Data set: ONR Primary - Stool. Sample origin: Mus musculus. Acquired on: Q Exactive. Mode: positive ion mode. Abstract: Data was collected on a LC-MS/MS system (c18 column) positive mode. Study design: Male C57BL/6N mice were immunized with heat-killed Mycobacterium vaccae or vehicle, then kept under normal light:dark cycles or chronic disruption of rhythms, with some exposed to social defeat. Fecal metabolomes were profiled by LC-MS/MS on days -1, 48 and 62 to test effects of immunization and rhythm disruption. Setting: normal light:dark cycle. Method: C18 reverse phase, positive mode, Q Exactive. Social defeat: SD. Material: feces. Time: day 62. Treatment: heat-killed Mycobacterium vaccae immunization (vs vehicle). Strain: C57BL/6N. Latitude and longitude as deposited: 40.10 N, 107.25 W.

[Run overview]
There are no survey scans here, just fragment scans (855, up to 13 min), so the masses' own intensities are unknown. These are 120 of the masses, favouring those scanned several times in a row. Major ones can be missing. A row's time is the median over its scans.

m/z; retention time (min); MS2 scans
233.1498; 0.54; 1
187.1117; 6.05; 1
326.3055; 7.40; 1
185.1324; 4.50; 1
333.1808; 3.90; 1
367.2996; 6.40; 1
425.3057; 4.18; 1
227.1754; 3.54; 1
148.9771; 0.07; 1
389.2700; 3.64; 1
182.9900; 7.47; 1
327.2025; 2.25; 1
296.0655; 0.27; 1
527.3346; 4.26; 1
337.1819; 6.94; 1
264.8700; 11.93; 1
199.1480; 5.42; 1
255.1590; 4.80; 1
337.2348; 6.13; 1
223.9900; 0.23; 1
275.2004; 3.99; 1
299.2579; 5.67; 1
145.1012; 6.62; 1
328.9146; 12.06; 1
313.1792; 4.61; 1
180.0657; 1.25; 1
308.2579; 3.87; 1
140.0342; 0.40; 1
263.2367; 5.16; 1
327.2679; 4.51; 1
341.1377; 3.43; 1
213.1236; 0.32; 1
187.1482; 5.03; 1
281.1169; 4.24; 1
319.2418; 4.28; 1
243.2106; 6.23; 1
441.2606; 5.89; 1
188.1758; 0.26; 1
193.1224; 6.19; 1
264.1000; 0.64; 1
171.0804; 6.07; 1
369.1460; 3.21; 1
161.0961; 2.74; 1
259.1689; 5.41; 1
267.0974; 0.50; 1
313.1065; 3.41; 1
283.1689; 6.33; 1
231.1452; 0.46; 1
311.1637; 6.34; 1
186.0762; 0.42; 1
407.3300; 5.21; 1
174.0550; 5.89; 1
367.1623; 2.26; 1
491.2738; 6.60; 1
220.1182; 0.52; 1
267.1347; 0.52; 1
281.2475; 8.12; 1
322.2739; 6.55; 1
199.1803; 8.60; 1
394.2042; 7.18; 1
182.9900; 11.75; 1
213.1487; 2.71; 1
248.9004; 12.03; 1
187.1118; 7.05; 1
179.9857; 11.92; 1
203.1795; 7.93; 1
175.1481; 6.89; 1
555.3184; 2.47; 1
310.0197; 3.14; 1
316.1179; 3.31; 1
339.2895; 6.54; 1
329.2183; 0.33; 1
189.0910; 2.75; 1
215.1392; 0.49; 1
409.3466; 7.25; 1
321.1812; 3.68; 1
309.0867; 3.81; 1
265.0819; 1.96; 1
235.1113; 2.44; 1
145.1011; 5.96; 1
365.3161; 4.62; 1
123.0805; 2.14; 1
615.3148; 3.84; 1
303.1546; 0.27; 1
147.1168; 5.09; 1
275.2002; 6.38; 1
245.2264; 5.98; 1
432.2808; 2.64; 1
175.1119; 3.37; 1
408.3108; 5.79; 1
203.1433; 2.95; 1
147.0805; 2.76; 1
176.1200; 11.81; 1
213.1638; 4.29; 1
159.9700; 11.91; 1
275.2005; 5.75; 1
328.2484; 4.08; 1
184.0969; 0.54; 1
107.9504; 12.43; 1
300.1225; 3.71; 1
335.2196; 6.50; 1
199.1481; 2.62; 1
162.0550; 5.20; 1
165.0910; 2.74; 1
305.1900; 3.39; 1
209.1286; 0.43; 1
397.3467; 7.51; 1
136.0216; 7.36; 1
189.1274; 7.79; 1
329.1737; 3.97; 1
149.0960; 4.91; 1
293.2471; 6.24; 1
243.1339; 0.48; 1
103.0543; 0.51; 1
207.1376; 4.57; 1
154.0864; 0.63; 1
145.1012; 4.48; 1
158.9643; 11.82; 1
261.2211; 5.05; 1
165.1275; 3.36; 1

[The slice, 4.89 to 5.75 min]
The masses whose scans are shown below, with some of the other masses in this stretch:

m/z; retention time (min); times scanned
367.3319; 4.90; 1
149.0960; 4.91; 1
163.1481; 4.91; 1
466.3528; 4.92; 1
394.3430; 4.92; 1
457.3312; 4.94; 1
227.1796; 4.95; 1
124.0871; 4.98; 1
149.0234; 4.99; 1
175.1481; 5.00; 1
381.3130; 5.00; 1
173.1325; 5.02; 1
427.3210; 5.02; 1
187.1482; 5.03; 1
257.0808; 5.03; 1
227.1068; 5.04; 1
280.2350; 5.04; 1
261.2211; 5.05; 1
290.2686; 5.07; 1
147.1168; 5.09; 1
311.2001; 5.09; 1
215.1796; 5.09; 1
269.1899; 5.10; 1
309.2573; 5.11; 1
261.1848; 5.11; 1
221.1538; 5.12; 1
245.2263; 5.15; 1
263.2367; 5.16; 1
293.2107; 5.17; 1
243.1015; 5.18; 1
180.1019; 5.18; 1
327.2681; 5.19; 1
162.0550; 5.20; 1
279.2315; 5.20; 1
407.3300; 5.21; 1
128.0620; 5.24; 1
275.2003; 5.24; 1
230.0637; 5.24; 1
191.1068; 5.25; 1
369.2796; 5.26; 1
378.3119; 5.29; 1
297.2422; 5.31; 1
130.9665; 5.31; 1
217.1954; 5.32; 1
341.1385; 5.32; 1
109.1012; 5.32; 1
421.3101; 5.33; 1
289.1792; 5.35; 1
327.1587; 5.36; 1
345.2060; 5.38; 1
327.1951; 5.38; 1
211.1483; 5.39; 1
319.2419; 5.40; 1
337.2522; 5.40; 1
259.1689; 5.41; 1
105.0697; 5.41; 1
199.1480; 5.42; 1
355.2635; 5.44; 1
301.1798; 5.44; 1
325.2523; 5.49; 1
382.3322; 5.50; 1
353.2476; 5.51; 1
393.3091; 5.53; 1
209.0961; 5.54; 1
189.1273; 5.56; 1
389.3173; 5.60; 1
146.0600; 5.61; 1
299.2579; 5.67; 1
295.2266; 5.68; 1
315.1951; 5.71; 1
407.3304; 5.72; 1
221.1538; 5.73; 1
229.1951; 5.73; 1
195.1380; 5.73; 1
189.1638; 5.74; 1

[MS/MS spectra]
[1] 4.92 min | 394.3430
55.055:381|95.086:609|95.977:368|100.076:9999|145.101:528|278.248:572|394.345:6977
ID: Likely formula C23H43N3O2 ([M+H]+, ion C23H44N3O2+). (p = 0.96).
Structure candidates for C23H43N3O2 [M+H]+, most likely first:
- CCCCCC=CCC=CCCCC(=O)NCCCCNCCCNC(C)=O (in silico), p=0.15
- none of these, p=0.85
Assigned peaks:
- m/z 394.345 C23H44N3O2+ precursor
- m/z 278.248 C18H32NO+
- m/z 145.101 C11H13+
- m/z 100.076 C5H10NO+
- m/z 95.086 C7H11+

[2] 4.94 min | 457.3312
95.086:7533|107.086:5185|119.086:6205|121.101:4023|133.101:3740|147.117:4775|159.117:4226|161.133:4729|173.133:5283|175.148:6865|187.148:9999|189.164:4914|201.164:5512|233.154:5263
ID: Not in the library, but it fragments like Platanic acid (CC(=O)C1CCC2(C(=O)O)CCC3(C)C(CCC4C5(C)CCC(O)C(C)(C)C5CCC43C)C12) offset by -2.0157 = -H2. Likely C29H44O4, observed as [M+H]+. Likely change: two fewer hydrogens (one more ring or double bond). The link is tentative.
Assigned peaks:
- m/z 233.154 C15H21O2+
- m/z 201.164 C15H21+
- m/z 189.164 C14H21+
- m/z 187.148 C14H19+
- m/z 175.148 C13H19+
- m/z 173.133 C13H17+
- m/z 161.133 C12H17+
- m/z 159.117 C12H15+
- m/z 147.117 C11H15+
- m/z 133.101 C10H13+
- m/z 121.101 C9H13+
- m/z 119.086 C9H11+
- m/z 107.086 C8H11+
- m/z 95.086 C7H11+

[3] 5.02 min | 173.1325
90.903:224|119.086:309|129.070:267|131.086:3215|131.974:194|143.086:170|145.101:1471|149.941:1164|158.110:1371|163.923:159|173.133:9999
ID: Ion formula C13H17+; adduct and structure open. (p = 0.99).
Structure candidates for C13H18O [M+H-H2O]+, most likely first:
- 4,6,7-trimethyl-1,2,3,4-tetrahydronaphthalen-1-ol, Cc1cc2c(cc1C)C(O)CCC2C, p=0.10
- 2,2,4,7-tetramethyl-1,3-dihydroinden-1-ol, Cc1ccc(C)c2c1CC(C)(C)C2O, p=0.04
- none of these, p=0.86
Assigned peaks:
- m/z 173.133 C13H17+ precursor
- m/z 158.110 C12H14+•
- m/z 145.101 C11H13+ (loss of C2H4)
- m/z 143.086 C11H11+ (loss of C2H6)
- m/z 131.086 C10H11+ (loss of C3H6)
- m/z 129.070 C10H9+ (loss of C3H8)
- m/z 119.086 C9H11+ (loss of C4H6)

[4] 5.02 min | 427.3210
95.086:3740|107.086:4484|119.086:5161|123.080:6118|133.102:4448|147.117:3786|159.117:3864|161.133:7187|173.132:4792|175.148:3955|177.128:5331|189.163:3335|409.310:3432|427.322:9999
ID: Ion formula C28H43O3+; adduct and structure open. (p = 1.00).
Assigned peaks:
- m/z 427.322 C28H43O3+ precursor
- m/z 409.310 C28H41O2+ (loss of H2O)
- m/z 189.163 C14H21+
- m/z 177.128 C12H17O+
- m/z 175.148 C13H19+
- m/z 173.132 C13H17+
- m/z 161.133 C12H17+
- m/z 159.117 C12H15+
- m/z 147.117 C11H15+
- m/z 133.102 C10H13+
- m/z 123.080 C8H11O+
- m/z 119.086 C9H11+
- m/z 107.086 C8H11+
- m/z 95.086 C7H11+

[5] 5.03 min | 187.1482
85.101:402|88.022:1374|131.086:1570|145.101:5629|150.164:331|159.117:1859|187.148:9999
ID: Ion formula C14H19+; adduct and structure open. (p = 1.00).
Assigned peaks:
- m/z 187.148 C14H19+ precursor
- m/z 159.117 C12H15+ (loss of C2H4)
- m/z 145.101 C11H13+ (loss of C3H6)
- m/z 131.086 C10H11+ (loss of C4H8)
- m/z 85.101 C6H13+

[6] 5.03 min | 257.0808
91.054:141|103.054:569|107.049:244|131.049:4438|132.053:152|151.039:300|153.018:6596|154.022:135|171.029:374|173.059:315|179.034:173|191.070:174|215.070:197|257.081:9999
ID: Neutral formula C15H12O4 ([M+H]+); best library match Pinocembrin, SMILES O=C1CC(c2ccccc2)Oc2cc(O)cc(O)c21.
Assigned peaks:
- m/z 257.081 C15H13O4+ precursor
- m/z 215.070 C13H11O3+ (loss of C2H2O)
- m/z 191.070 C11H11O3+ (loss of C4H2O)
- m/z 179.034 C9H7O4+ (loss of C6H6)
- m/z 173.059 C11H9O2+ (loss of C4H4O2)
- m/z 153.018 C7H5O4+
- m/z 151.039 C8H7O3+
- m/z 131.049 C9H7O+
- m/z 107.049 C7H7O+
- m/z 103.054 C8H7+

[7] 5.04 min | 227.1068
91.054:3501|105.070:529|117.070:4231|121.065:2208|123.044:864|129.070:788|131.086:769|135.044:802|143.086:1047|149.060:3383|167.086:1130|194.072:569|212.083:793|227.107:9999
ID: Tentatively Pinosylvin methyl ether, COc1cc(O)cc(C=Cc2ccccc2)c1 (C15H14O2, [M+H]+). (p = 0.65). Likely class: Stilbenes.
Structure candidates for C15H14O2 [M+H]+, most likely first:
- Pinosylvin methyl ether, COc1cc(O)cc(C=Cc2ccccc2)c1, p=0.65
- C=C1C(OC)=CC(=O)C1C=Cc1ccccc1, p=0.04
- 5-methoxy-2-[(E)-2-phenylethenyl]phenol, COc1ccc(C=Cc2ccccc2)c(O)c1, p=0.03
- none of these, p=0.28
Assigned peaks:
- m/z 227.107 C15H15O2+ precursor
- m/z 212.083 C14H12O2+•
- m/z 194.072 C14H10O+•
- m/z 167.086 C13H11+ (loss of C2H4O2)
- m/z 149.060 C9H9O2+ (loss of C6H6)
- m/z 143.086 C11H11+ (loss of C4H4O2)
- m/z 135.044 C8H7O2+ (loss of C7H8)
- m/z 131.086 C10H11+ (loss of C5H4O2)
- m/z 129.070 C10H9+ (loss of C5H6O2)
- m/z 123.044 C7H7O2+
- m/z 121.065 C8H9O+
- m/z 117.070 C9H9+
- m/z 105.070 C8H9+
- m/z 91.054 C7H7+

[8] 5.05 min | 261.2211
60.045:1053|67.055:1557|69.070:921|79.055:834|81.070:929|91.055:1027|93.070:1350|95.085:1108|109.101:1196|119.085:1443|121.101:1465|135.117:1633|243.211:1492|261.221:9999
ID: Ion formula C18H29O+; adduct and structure open. (p = 1.00). Likely class: Fatty Acyls.
Assigned peaks:
- m/z 261.221 C18H29O+ precursor
- m/z 243.211 C18H27+ (loss of H2O)
- m/z 135.117 C10H15+
- m/z 121.101 C9H13+
- m/z 119.085 C9H11+
- m/z 109.101 C8H13+
- m/z 95.085 C7H11+
- m/z 93.070 C7H9+
- m/z 91.055 C7H7+
- m/z 81.070 C6H9+
- m/z 79.055 C6H7+
- m/z 69.070 C5H9+
- m/z 67.055 C5H7+

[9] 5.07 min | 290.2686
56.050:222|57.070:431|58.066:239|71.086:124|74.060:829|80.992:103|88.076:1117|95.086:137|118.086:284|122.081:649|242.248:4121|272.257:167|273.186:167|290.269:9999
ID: Likely formula C16H35NO3 ([M+H]+, ion C16H36NO3+). (p = 0.89).
Structure candidates for C16H35NO3 [M+H]+, most likely first:
- N,N-bis(2-hydroxyethyl)dodecan-1-amine oxide, CCCCCCCCCCCC[N+]([O-])(CCO)CCO, p=0.49
- none of these, p=0.51
Assigned peaks:
- m/z 290.269 C16H36NO3+ precursor
- m/z 242.248 C15H32NO+ (loss of CH4O2)
- m/z 122.081 C4H12NO3+
- m/z 118.086 C5H12NO2+
- m/z 88.076 C4H10NO+
- m/z 74.060 C3H8NO+
- m/z 58.066 C3H8N+
- m/z 57.070 C4H9+
- m/z 56.050 C3H6N+

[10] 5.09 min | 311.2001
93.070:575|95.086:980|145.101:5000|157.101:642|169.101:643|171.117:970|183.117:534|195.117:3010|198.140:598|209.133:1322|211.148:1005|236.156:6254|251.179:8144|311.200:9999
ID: Ion formula C21H27O2+; adduct and structure open. (p = 1.00).
Structure candidates, most likely first:
- Methyl 7,15-dihydroxydehydroabietate, COC(=O)C1(C)CCCC2(C)c3ccc(C(C)(C)O)cc3C(O)CC12 as [M+H-2H2O]+, p=0.20
- COC(=O)C1(C)CCCC2(C)C1=CC(O)c1cc(C(C)C)ccc12 as [M+H-H2O]+, p=0.17
- none of these, p=0.63
Assigned peaks:
- m/z 311.200 C21H27O2+ precursor
- m/z 251.179 C19H23+ (loss of C2H4O2)
- m/z 236.156 C18H20+•
- m/z 211.148 C16H19+
- m/z 209.133 C16H17+
- m/z 195.117 C15H15+
- m/z 183.117 C14H15+
- m/z 171.117 C13H15+
- m/z 169.101 C13H13+
- m/z 157.101 C12H13+
- m/z 145.101 C11H13+
- m/z 95.086 C7H11+
- m/z 93.070 C7H9+

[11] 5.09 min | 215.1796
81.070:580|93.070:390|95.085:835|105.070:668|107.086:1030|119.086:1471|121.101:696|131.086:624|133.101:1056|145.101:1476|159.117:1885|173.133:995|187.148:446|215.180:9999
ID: Ion formula C16H23+; adduct and structure open. (p = 1.00).
Assigned peaks:
- m/z 215.180 C16H23+ precursor
- m/z 187.148 C14H19+ (loss of C2H4)
- m/z 173.133 C13H17+ (loss of C3H6)
- m/z 159.117 C12H15+ (loss of C4H8)
- m/z 145.101 C11H13+ (loss of C5H10)
- m/z 133.101 C10H13+ (loss of C6H10)
- m/z 131.086 C10H11+ (loss of C6H12)
- m/z 121.101 C9H13+ (loss of C7H10)
- m/z 119.086 C9H11+ (loss of C7H12)
- m/z 107.086 C8H11+
- m/z 105.070 C8H9+
- m/z 95.085 C7H11+
- m/z 93.070 C7H9+
- m/z 81.070 C6H9+

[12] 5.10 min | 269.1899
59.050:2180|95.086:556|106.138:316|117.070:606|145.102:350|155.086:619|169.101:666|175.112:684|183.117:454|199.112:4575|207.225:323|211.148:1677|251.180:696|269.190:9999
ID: Ion formula C19H25O+; adduct and structure open. (p = 0.99).
Assigned peaks:
- m/z 269.190 C19H25O+ precursor
- m/z 251.180 C19H23+ (loss of H2O)
- m/z 211.148 C16H19+ (loss of C3H6O)
- m/z 199.112 C14H15O+ (loss of C5H10)
- m/z 183.117 C14H15+ (loss of C5H10O)
- m/z 175.112 C12H15O+ (loss of C7H10)
- m/z 169.101 C13H13+
- m/z 155.086 C12H11+
- m/z 145.102 C11H13+
- m/z 117.070 C9H9+
- m/z 95.086 C7H11+
- m/z 59.050 C3H7O+

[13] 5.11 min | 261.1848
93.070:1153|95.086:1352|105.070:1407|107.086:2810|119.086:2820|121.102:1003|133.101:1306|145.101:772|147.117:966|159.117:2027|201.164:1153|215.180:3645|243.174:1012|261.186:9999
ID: Ion formula C17H25O2+; adduct and structure open. (p = 1.00).
Assigned peaks:
- m/z 261.186 C17H25O2+ precursor
- m/z 215.180 C16H23+ (loss of CH2O2)
- m/z 201.164 C15H21+ (loss of C2H4O2)
- m/z 159.117 C12H15+
- m/z 147.117 C11H15+
- m/z 145.101 C11H13+
- m/z 133.101 C10H13+
- m/z 121.102 C9H13+
- m/z 119.086 C9H11+
- m/z 107.086 C8H11+
- m/z 105.070 C8H9+
- m/z 95.086 C7H11+
- m/z 93.070 C7H9+

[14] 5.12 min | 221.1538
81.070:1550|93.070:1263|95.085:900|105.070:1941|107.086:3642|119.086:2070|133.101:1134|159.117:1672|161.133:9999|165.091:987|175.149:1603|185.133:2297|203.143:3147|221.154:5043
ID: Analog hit: Walleminone | C=C1CC(O)C(O)C(C)C(=O)CC2C1CC2(C)C | [M+H-H2O]+ | delta -14.0157 | -CH2. That gives C14H21O2+. The formula is firmer than the structure.
Assigned peaks:
- m/z 221.154 C14H21O2+ precursor
- m/z 203.143 C14H19O+ (loss of H2O)
- m/z 185.133 C14H17+ (loss of 2 H2O)
- m/z 175.149 C13H19+ (loss of CH2O2)
- m/z 165.091 C10H13O2+ (loss of C4H8)
- m/z 161.133 C12H17+ (loss of C2H4O2)
- m/z 159.117 C12H15+ (loss of C2H6O2)
- m/z 133.101 C10H13+ (loss of C4H8O2)
- m/z 119.086 C9H11+
- m/z 107.086 C8H11+
- m/z 105.070 C8H9+
- m/z 95.085 C7H11+
- m/z 93.070 C7H9+
- m/z 81.070 C6H9+

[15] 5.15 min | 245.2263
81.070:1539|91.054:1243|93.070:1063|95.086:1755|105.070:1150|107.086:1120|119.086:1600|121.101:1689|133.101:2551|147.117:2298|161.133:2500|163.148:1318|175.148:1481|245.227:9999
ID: Ion formula C18H29+; adduct and structure open. (p = 1.00).
Assigned peaks:
- m/z 245.227 C18H29+ precursor
- m/z 175.148 C13H19+ (loss of C5H10)
- m/z 163.148 C12H19+ (loss of C6H10)
- m/z 161.133 C12H17+ (loss of C6H12)
- m/z 147.117 C11H15+ (loss of C7H14)
- m/z 133.101 C10H13+
- m/z 121.101 C9H13+
- m/z 119.086 C9H11+
- m/z 107.086 C8H11+
- m/z 105.070 C8H9+
- m/z 95.086 C7H11+
- m/z 93.070 C7H9+
- m/z 91.054 C7H7+
- m/z 81.070 C6H9+

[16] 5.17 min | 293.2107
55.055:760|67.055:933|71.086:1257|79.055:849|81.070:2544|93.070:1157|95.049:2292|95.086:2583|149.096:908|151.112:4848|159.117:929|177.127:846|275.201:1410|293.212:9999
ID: Ion formula C18H29O3+; adduct and structure open. (p = 1.00).
Assigned peaks:
- m/z 293.212 C18H29O3+ precursor
- m/z 275.201 C18H27O2+ (loss of H2O)
- m/z 177.127 C12H17O+
- m/z 159.117 C12H15+
- m/z 151.112 C10H15O+
- m/z 149.096 C10H13O+
- m/z 95.086 C7H11+
- m/z 95.049 C6H7O+
- m/z 93.070 C7H9+
- m/z 81.070 C6H9+
- m/z 79.055 C6H7+
- m/z 71.086 C5H11+
- m/z 67.055 C5H7+
- m/z 55.055 C4H7+

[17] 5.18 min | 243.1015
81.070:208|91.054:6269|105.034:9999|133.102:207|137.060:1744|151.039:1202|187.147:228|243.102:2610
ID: Ion formula C15H15O3+; adduct and structure open. (p = 1.00).
Assigned peaks:
- m/z 243.102 C15H15O3+ precursor
- m/z 151.039 C8H7O3+ (loss of C7H8)
- m/z 137.060 C8H9O2+
- m/z 105.034 C7H5O+
- m/z 91.054 C7H7+

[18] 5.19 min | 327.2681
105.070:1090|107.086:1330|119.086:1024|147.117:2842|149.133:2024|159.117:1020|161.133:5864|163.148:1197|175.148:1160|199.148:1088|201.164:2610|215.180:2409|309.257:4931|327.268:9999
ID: Ion formula C23H35O+; adduct and structure open. (p = 1.00).
Structure candidates for C23H34O [M+H]+, most likely first:
- C=C1C=CCC23CCC4C(CCC5CC(O)CCC54C)C2CCC13, p=0.07
- C#CC(C)C1CCC2C3CC=C4CC(O)CCC4(C)C3CCC12C, p=0.06
- CC1CC(O)CC2CCC3=C4CCC5CCCCC5C4=CCC3C12, p=0.03
- none of these, p=0.84
Assigned peaks:
- m/z 327.268 C23H35O+ precursor
- m/z 309.257 C23H33+ (loss of H2O)
- m/z 215.180 C16H23+
- m/z 201.164 C15H21+
- m/z 199.148 C15H19+
- m/z 175.148 C13H19+
- m/z 163.148 C12H19+
- m/z 161.133 C12H17+
- m/z 159.117 C12H15+
- m/z 149.133 C11H17+
- m/z 147.117 C11H15+
- m/z 119.086 C9H11+
- m/z 107.086 C8H11+
- m/z 105.070 C8H9+

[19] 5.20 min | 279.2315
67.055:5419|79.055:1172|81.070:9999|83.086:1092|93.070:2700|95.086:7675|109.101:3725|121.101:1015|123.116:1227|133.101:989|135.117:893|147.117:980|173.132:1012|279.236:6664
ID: FA 18:2;O, C18H32O3, [M+H-H2O]+ (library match).
Assigned peaks:
- m/z 147.117 C11H15+
- m/z 135.117 C10H15+
- m/z 133.101 C10H13+
- m/z 123.116 C9H15+
- m/z 121.101 C9H13+
- m/z 109.101 C8H13+
- m/z 95.086 C7H11+
- m/z 93.070 C7H9+
- m/z 83.086 C6H11+
- m/z 81.070 C6H9+
- m/z 79.055 C6H7+
- m/z 67.055 C5H7+

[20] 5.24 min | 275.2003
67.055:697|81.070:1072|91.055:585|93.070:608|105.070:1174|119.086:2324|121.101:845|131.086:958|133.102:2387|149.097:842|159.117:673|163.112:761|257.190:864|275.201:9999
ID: Ion formula C18H27O2+; adduct and structure open. (p = 1.00). Likely class: Fatty Acyls.
Assigned peaks:
- m/z 275.201 C18H27O2+ precursor
- m/z 257.190 C18H25O+ (loss of H2O)
- m/z 163.112 C11H15O+
- m/z 159.117 C12H15+
- m/z 149.097 C10H13O+
- m/z 133.102 C10H13+
- m/z 131.086 C10H11+
- m/z 121.101 C9H13+
- m/z 119.086 C9H11+
- m/z 105.070 C8H9+
- m/z 93.070 C7H9+
- m/z 91.055 C7H7+
- m/z 81.070 C6H9+
- m/z 67.055 C5H7+

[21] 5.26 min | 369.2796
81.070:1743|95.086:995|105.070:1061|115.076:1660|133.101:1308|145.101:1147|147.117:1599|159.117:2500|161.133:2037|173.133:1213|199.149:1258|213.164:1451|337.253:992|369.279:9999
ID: Ion formula C25H37O2+; adduct and structure open. (p = 1.00).
Assigned peaks:
- m/z 369.279 C25H37O2+ precursor
- m/z 337.253 C24H33O+ (loss of CH4O)
- m/z 213.164 C16H21+
- m/z 199.149 C15H19+
- m/z 173.133 C13H17+
- m/z 161.133 C12H17+
- m/z 159.117 C12H15+
- m/z 147.117 C11H15+
- m/z 145.101 C11H13+
- m/z 133.101 C10H13+
- m/z 115.076 C6H11O2+
- m/z 105.070 C8H9+
- m/z 95.086 C7H11+
- m/z 81.070 C6H9+

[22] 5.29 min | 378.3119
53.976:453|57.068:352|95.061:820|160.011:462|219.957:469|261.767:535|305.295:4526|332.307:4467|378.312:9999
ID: Ion formula C22H40N3O2+; adduct and structure open. (p = 0.94).
Structure candidates for C22H39N3O2 [M+H]+, most likely first:
- CCCCCCC=CCCCCCCCCNC(Cc1cnc[nH]1)C(=O)O (in silico), p=0.08
- CCCCCCCCCCCCCCCC1NC(C(=O)O)Cc2[nH]cnc21 (in silico), p=0.07
- none of these, p=0.85
Assigned peaks:
- m/z 378.312 C22H40N3O2+ precursor
- m/z 332.307 C21H38N3+ (loss of CH2O2)
- m/z 305.295 C20H37N2+ (loss of C2H3NO2)
- m/z 95.061 C5H7N2+

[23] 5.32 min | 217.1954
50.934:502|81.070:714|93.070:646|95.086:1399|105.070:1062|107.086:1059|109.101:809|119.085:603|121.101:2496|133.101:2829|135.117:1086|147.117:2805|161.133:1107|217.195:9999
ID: Ion formula C16H25+; adduct and structure open. (p = 1.00).
Assigned peaks:
- m/z 217.195 C16H25+ precursor
- m/z 161.133 C12H17+ (loss of C4H8)
- m/z 147.117 C11H15+ (loss of C5H10)
- m/z 135.117 C10H15+ (loss of C6H10)
- m/z 133.101 C10H13+ (loss of C6H12)
- m/z 121.101 C9H13+ (loss of C7H12)
- m/z 119.085 C9H11+ (loss of C7H14)
- m/z 109.101 C8H13+
- m/z 107.086 C8H11+
- m/z 105.070 C8H9+
- m/z 95.086 C7H11+
- m/z 93.070 C7H9+
- m/z 81.070 C6H9+

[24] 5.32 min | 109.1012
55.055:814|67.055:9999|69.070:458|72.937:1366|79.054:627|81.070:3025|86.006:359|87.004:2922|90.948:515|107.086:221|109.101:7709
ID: Ion formula C8H13+; adduct and structure open. May be an in-source fragment. (p = 1.00).
Assigned peaks:
- m/z 109.101 C8H13+ precursor
- m/z 81.070 C6H9+ (loss of C2H4)
- m/z 79.054 C6H7+ (loss of C2H6)
- m/z 69.070 C5H9+ (loss of C3H4)
- m/z 67.055 C5H7+ (loss of C3H6)
- m/z 55.055 C4H7+ (loss of C4H6)

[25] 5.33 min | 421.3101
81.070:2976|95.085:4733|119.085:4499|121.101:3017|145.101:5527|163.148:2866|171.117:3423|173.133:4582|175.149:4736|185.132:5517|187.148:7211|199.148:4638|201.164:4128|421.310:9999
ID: Ion formula C29H41O2+; adduct and structure open. (p = 1.00).
Assigned peaks:
- m/z 421.310 C29H41O2+ precursor
- m/z 201.164 C15H21+
- m/z 199.148 C15H19+
- m/z 187.148 C14H19+
- m/z 185.132 C14H17+
- m/z 175.149 C13H19+
- m/z 173.133 C13H17+
- m/z 171.117 C13H15+
- m/z 163.148 C12H19+
- m/z 145.101 C11H13+
- m/z 121.101 C9H13+
- m/z 119.085 C9H11+
- m/z 95.085 C7H11+
- m/z 81.070 C6H9+

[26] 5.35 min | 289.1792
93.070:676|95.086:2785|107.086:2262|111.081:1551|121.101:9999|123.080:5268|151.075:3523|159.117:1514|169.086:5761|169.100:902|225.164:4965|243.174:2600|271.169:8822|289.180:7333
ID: Ion formula C18H25O3+; adduct and structure open. (p = 0.99).
Assigned peaks:
- m/z 289.180 C18H25O3+ precursor
- m/z 271.169 C18H23O2+ (loss of H2O)
- m/z 243.174 C17H23O+ (loss of CH2O2)
- m/z 225.164 C17H21+ (loss of CH2O2 + H2O)
- m/z 169.100 C13H13+
- m/z 169.086 C9H13O3+
- m/z 159.117 C12H15+
- m/z 151.075 C9H11O2+
- m/z 123.080 C8H11O+
- m/z 121.101 C9H13+
- m/z 111.081 C7H11O+
- m/z 107.086 C8H11+
- m/z 95.086 C7H11+
- m/z 93.070 C7H9+

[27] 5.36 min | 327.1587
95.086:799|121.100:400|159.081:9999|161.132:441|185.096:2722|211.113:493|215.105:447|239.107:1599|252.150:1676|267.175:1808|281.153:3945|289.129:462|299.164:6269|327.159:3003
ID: Ion formula C20H23O4+; adduct and structure open. (p = 1.00).
Assigned peaks:
- m/z 327.159 C20H23O4+ precursor
- m/z 299.164 C19H23O3+ (loss of CO)
- m/z 281.153 C19H21O2+ (loss of CH2O2)
- m/z 239.107 C16H15O2+ (loss of C4H8O2)
- m/z 185.096 C13H13O+
- m/z 161.132 C12H17+
- m/z 159.081 C11H11O+
- m/z 95.086 C7H11+

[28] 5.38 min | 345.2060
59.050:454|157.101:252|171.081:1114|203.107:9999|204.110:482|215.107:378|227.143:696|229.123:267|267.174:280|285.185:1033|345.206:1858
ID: Likely formula C21H28O4 ([M+H]+, ion C21H29O4+). (p = 0.99).
Structure candidates for C21H28O4 [M+H]+, most likely first:
- Methyl 15-hydroxy-7-oxodehydroabietate, COC(=O)C1(C)CCCC2(C)c3ccc(C(C)(C)O)cc3C(=O)CC12, p=0.38
- COC(=O)C1(C)CCCC2(C)c3cc(OC)c(C(C)=O)cc3CCC12, p=0.27
- COC(=O)C1(C)CCCC2(C)c3cc(O)c(C(C)C)cc3C(=O)CC12, p=0.05
- none of these, p=0.30
Assigned peaks:
- m/z 345.206 C21H29O4+ precursor
- m/z 285.185 C19H25O2+ (loss of C2H4O2)
- m/z 227.143 C16H19O+
- m/z 203.107 C13H15O2+
- m/z 171.081 C12H11O+
- m/z 59.050 C3H7O+

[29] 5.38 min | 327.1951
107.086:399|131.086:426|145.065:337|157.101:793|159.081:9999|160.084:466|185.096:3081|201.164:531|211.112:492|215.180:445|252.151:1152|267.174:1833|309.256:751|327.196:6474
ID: Likely formula C21H26O3 ([M+H]+, ion C21H27O3+). (p = 0.70).
Structure candidates for C21H26O3 [M+H]+, most likely first:
- COC(=O)C1(C)CCCC2(C)c3ccc(C=CC=O)cc3CCC12, p=0.07
- C=C(C)c1ccc2c(c1)C(=O)CC1C(C)(C(=O)OC)CCCC21C (in silico), p=0.06
- none of these, p=0.87
Assigned peaks:
- m/z 327.196 C21H27O3+ precursor
- m/z 267.174 C19H23O+ (loss of C2H4O2)
- m/z 252.151 C18H20O+•
- m/z 215.180 C16H23+
- m/z 211.112 C15H15O+
- m/z 201.164 C15H21+
- m/z 185.096 C13H13O+
- m/z 159.081 C11H11O+
- m/z 157.101 C12H13+
- m/z 131.086 C10H11+

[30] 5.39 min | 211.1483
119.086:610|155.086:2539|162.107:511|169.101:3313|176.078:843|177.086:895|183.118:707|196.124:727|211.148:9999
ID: Ion formula C16H19+; adduct and structure open. May be an in-source fragment. (p = 0.94).
Assigned peaks:
- m/z 211.148 C16H19+ precursor
- m/z 196.124 C15H16+•
- m/z 183.118 C14H15+ (loss of C2H4)
- m/z 169.101 C13H13+ (loss of C3H6)
- m/z 155.086 C12H11+ (loss of C4H8)
- m/z 119.086 C9H11+ (loss of C7H8)

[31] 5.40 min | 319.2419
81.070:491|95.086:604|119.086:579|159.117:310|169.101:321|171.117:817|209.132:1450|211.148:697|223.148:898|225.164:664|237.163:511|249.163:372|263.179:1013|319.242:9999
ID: Ion formula C24H31+; adduct and structure open. (p = 0.90).
Assigned peaks:
- m/z 319.242 C24H31+ precursor
- m/z 263.179 C20H23+ (loss of C4H8)
- m/z 249.163 C19H21+ (loss of C5H10)
- m/z 237.163 C18H21+ (loss of C6H10)
- m/z 225.164 C17H21+ (loss of C7H10)
- m/z 223.148 C17H19+ (loss of C7H12)
- m/z 211.148 C16H19+
- m/z 209.132 C16H17+
- m/z 171.117 C13H15+
- m/z 169.101 C13H13+
- m/z 159.117 C12H15+
- m/z 119.086 C9H11+
- m/z 95.086 C7H11+
- m/z 81.070 C6H9+

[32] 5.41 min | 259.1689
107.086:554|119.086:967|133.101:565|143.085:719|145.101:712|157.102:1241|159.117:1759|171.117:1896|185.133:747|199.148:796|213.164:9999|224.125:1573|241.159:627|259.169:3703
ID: Ion formula C17H23O2+; adduct and structure open. (p = 1.00).
Structure candidates for C17H22O2 [M+H]+, most likely first:
- C=C1CCC2C(OC(=O)C23CC3C)C2C(=C)CCC12, p=0.10
- none of these, p=0.90
Assigned peaks:
- m/z 259.169 C17H23O2+ precursor
- m/z 241.159 C17H21O+ (loss of H2O)
- m/z 213.164 C16H21+ (loss of CH2O2)
- m/z 199.148 C15H19+ (loss of C2H4O2)
- m/z 185.133 C14H17+ (loss of C3H6O2)
- m/z 171.117 C13H15+ (loss of C4H8O2)
- m/z 159.117 C12H15+
- m/z 157.102 C12H13+
- m/z 145.101 C11H13+
- m/z 143.085 C11H11+
- m/z 133.101 C10H13+
- m/z 119.086 C9H11+
- m/z 107.086 C8H11+

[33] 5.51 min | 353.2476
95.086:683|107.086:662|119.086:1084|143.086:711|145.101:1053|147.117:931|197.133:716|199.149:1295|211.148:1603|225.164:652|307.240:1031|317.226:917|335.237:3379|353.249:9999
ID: Ion formula C24H33O2+; adduct and structure open. (p = 1.00).
Assigned peaks:
- m/z 353.249 C24H33O2+ precursor
- m/z 335.237 C24H31O+ (loss of H2O)
- m/z 317.226 C24H29+ (loss of 2 H2O)
- m/z 225.164 C17H21+
- m/z 211.148 C16H19+
- m/z 199.149 C15H19+
- m/z 197.133 C15H17+
- m/z 147.117 C11H15+
- m/z 145.101 C11H13+
- m/z 143.086 C11H11+
- m/z 119.086 C9H11+
- m/z 107.086 C8H11+
- m/z 95.086 C7H11+

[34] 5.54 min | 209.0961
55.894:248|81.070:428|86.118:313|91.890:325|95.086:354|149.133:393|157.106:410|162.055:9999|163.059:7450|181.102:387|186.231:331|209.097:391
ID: Ion formula C15H13O+; adduct and structure open. This ion alone may not settle the call. Some main peaks are unassigned, so the spectrum may be mixed.

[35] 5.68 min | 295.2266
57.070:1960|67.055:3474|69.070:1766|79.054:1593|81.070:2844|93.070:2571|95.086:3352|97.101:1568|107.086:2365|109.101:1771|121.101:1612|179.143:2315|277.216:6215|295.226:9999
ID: Ion formula C18H31O3+; adduct and structure open. (p = 1.00).
Assigned peaks:
- m/z 295.226 C18H31O3+ precursor
- m/z 277.216 C18H29O2+ (loss of H2O)
- m/z 179.143 C12H19O+
- m/z 121.101 C9H13+
- m/z 109.101 C8H13+
- m/z 107.086 C8H11+
- m/z 97.101 C7H13+
- m/z 95.086 C7H11+
- m/z 93.070 C7H9+
- m/z 81.070 C6H9+
- m/z 79.054 C6H7+
- m/z 69.070 C5H9+
- m/z 67.055 C5H7+
- m/z 57.070 C4H9+

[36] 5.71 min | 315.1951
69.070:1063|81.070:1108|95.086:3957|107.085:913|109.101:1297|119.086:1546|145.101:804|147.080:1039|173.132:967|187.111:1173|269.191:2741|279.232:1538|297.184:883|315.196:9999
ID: Ion formula C20H27O3+; adduct and structure open. (p = 0.99).
Assigned peaks:
- m/z 315.196 C20H27O3+ precursor
- m/z 297.184 C20H25O2+ (loss of H2O)
- m/z 269.191 C19H25O+ (loss of CH2O2)
- m/z 187.111 C13H15O+
- m/z 173.132 C13H17+
- m/z 147.080 C10H11O+
- m/z 145.101 C11H13+
- m/z 119.086 C9H11+
- m/z 109.101 C8H13+
- m/z 107.085 C8H11+
- m/z 95.086 C7H11+
- m/z 81.070 C6H9+
- m/z 69.070 C5H9+

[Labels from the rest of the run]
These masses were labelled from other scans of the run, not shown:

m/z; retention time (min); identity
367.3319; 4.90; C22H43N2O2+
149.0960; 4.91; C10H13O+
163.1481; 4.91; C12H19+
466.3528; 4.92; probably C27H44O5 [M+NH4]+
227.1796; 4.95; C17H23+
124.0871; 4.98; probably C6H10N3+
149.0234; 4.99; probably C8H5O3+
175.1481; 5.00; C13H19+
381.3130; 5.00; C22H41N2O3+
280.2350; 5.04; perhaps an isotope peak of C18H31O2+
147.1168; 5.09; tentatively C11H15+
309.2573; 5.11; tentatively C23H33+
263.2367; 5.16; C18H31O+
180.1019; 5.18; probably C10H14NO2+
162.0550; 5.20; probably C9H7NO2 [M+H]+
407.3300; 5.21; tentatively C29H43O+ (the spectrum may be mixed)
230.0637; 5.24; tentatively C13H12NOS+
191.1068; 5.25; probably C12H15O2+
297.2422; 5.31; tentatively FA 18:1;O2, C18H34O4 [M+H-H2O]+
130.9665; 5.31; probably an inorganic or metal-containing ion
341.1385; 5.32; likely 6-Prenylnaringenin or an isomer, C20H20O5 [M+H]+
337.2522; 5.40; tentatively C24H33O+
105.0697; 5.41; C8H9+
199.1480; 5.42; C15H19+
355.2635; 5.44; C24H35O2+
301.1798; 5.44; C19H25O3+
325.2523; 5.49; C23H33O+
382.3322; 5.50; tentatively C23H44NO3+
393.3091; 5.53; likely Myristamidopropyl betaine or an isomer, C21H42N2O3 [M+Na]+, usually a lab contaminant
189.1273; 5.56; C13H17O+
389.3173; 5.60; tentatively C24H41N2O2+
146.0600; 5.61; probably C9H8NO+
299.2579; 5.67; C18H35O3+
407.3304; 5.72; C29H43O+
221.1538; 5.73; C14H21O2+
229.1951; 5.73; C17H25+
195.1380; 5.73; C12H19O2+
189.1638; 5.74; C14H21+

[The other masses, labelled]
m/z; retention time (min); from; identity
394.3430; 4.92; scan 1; probably C23H43N3O2 [M+H]+
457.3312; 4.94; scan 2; probably C29H44O4 [M+H]+
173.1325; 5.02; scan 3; C13H17+
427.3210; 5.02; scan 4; C28H43O3+
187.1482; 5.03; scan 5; C14H19+
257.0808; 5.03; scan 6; putatively Pinocembrin, C15H12O4 [M+H]+
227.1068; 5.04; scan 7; tentatively Pinosylvin methyl ether, C15H14O2 [M+H]+
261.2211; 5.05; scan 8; C18H29O+
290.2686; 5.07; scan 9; probably C16H35NO3 [M+H]+
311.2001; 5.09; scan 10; C21H27O2+
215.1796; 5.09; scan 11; C16H23+
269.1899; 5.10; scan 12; C19H25O+
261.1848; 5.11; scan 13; C17H25O2+
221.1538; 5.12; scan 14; C14H21O2+
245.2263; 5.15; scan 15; C18H29+
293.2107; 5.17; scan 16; C18H29O3+
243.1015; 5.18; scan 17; C15H15O3+
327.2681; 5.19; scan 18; C23H35O+
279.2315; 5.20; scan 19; putatively FA 18:2;O, C18H32O3 [M+H-H2O]+
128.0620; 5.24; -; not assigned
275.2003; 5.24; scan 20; C18H27O2+
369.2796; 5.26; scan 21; C25H37O2+
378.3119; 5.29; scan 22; C22H40N3O2+
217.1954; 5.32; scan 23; C16H25+
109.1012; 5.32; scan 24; C8H13+
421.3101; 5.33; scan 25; C29H41O2+
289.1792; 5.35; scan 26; C18H25O3+
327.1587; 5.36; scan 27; C20H23O4+
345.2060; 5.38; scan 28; probably C21H28O4 [M+H]+
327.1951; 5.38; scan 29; probably C21H26O3 [M+H]+
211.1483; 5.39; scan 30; probably C16H19+
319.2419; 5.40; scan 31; C24H31+
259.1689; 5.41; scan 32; C17H23O2+
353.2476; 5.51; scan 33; C24H33O2+
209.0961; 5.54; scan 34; probably C15H13O+ (the spectrum may be mixed)
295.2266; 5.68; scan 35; C18H31O3+
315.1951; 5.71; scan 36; C20H27O3+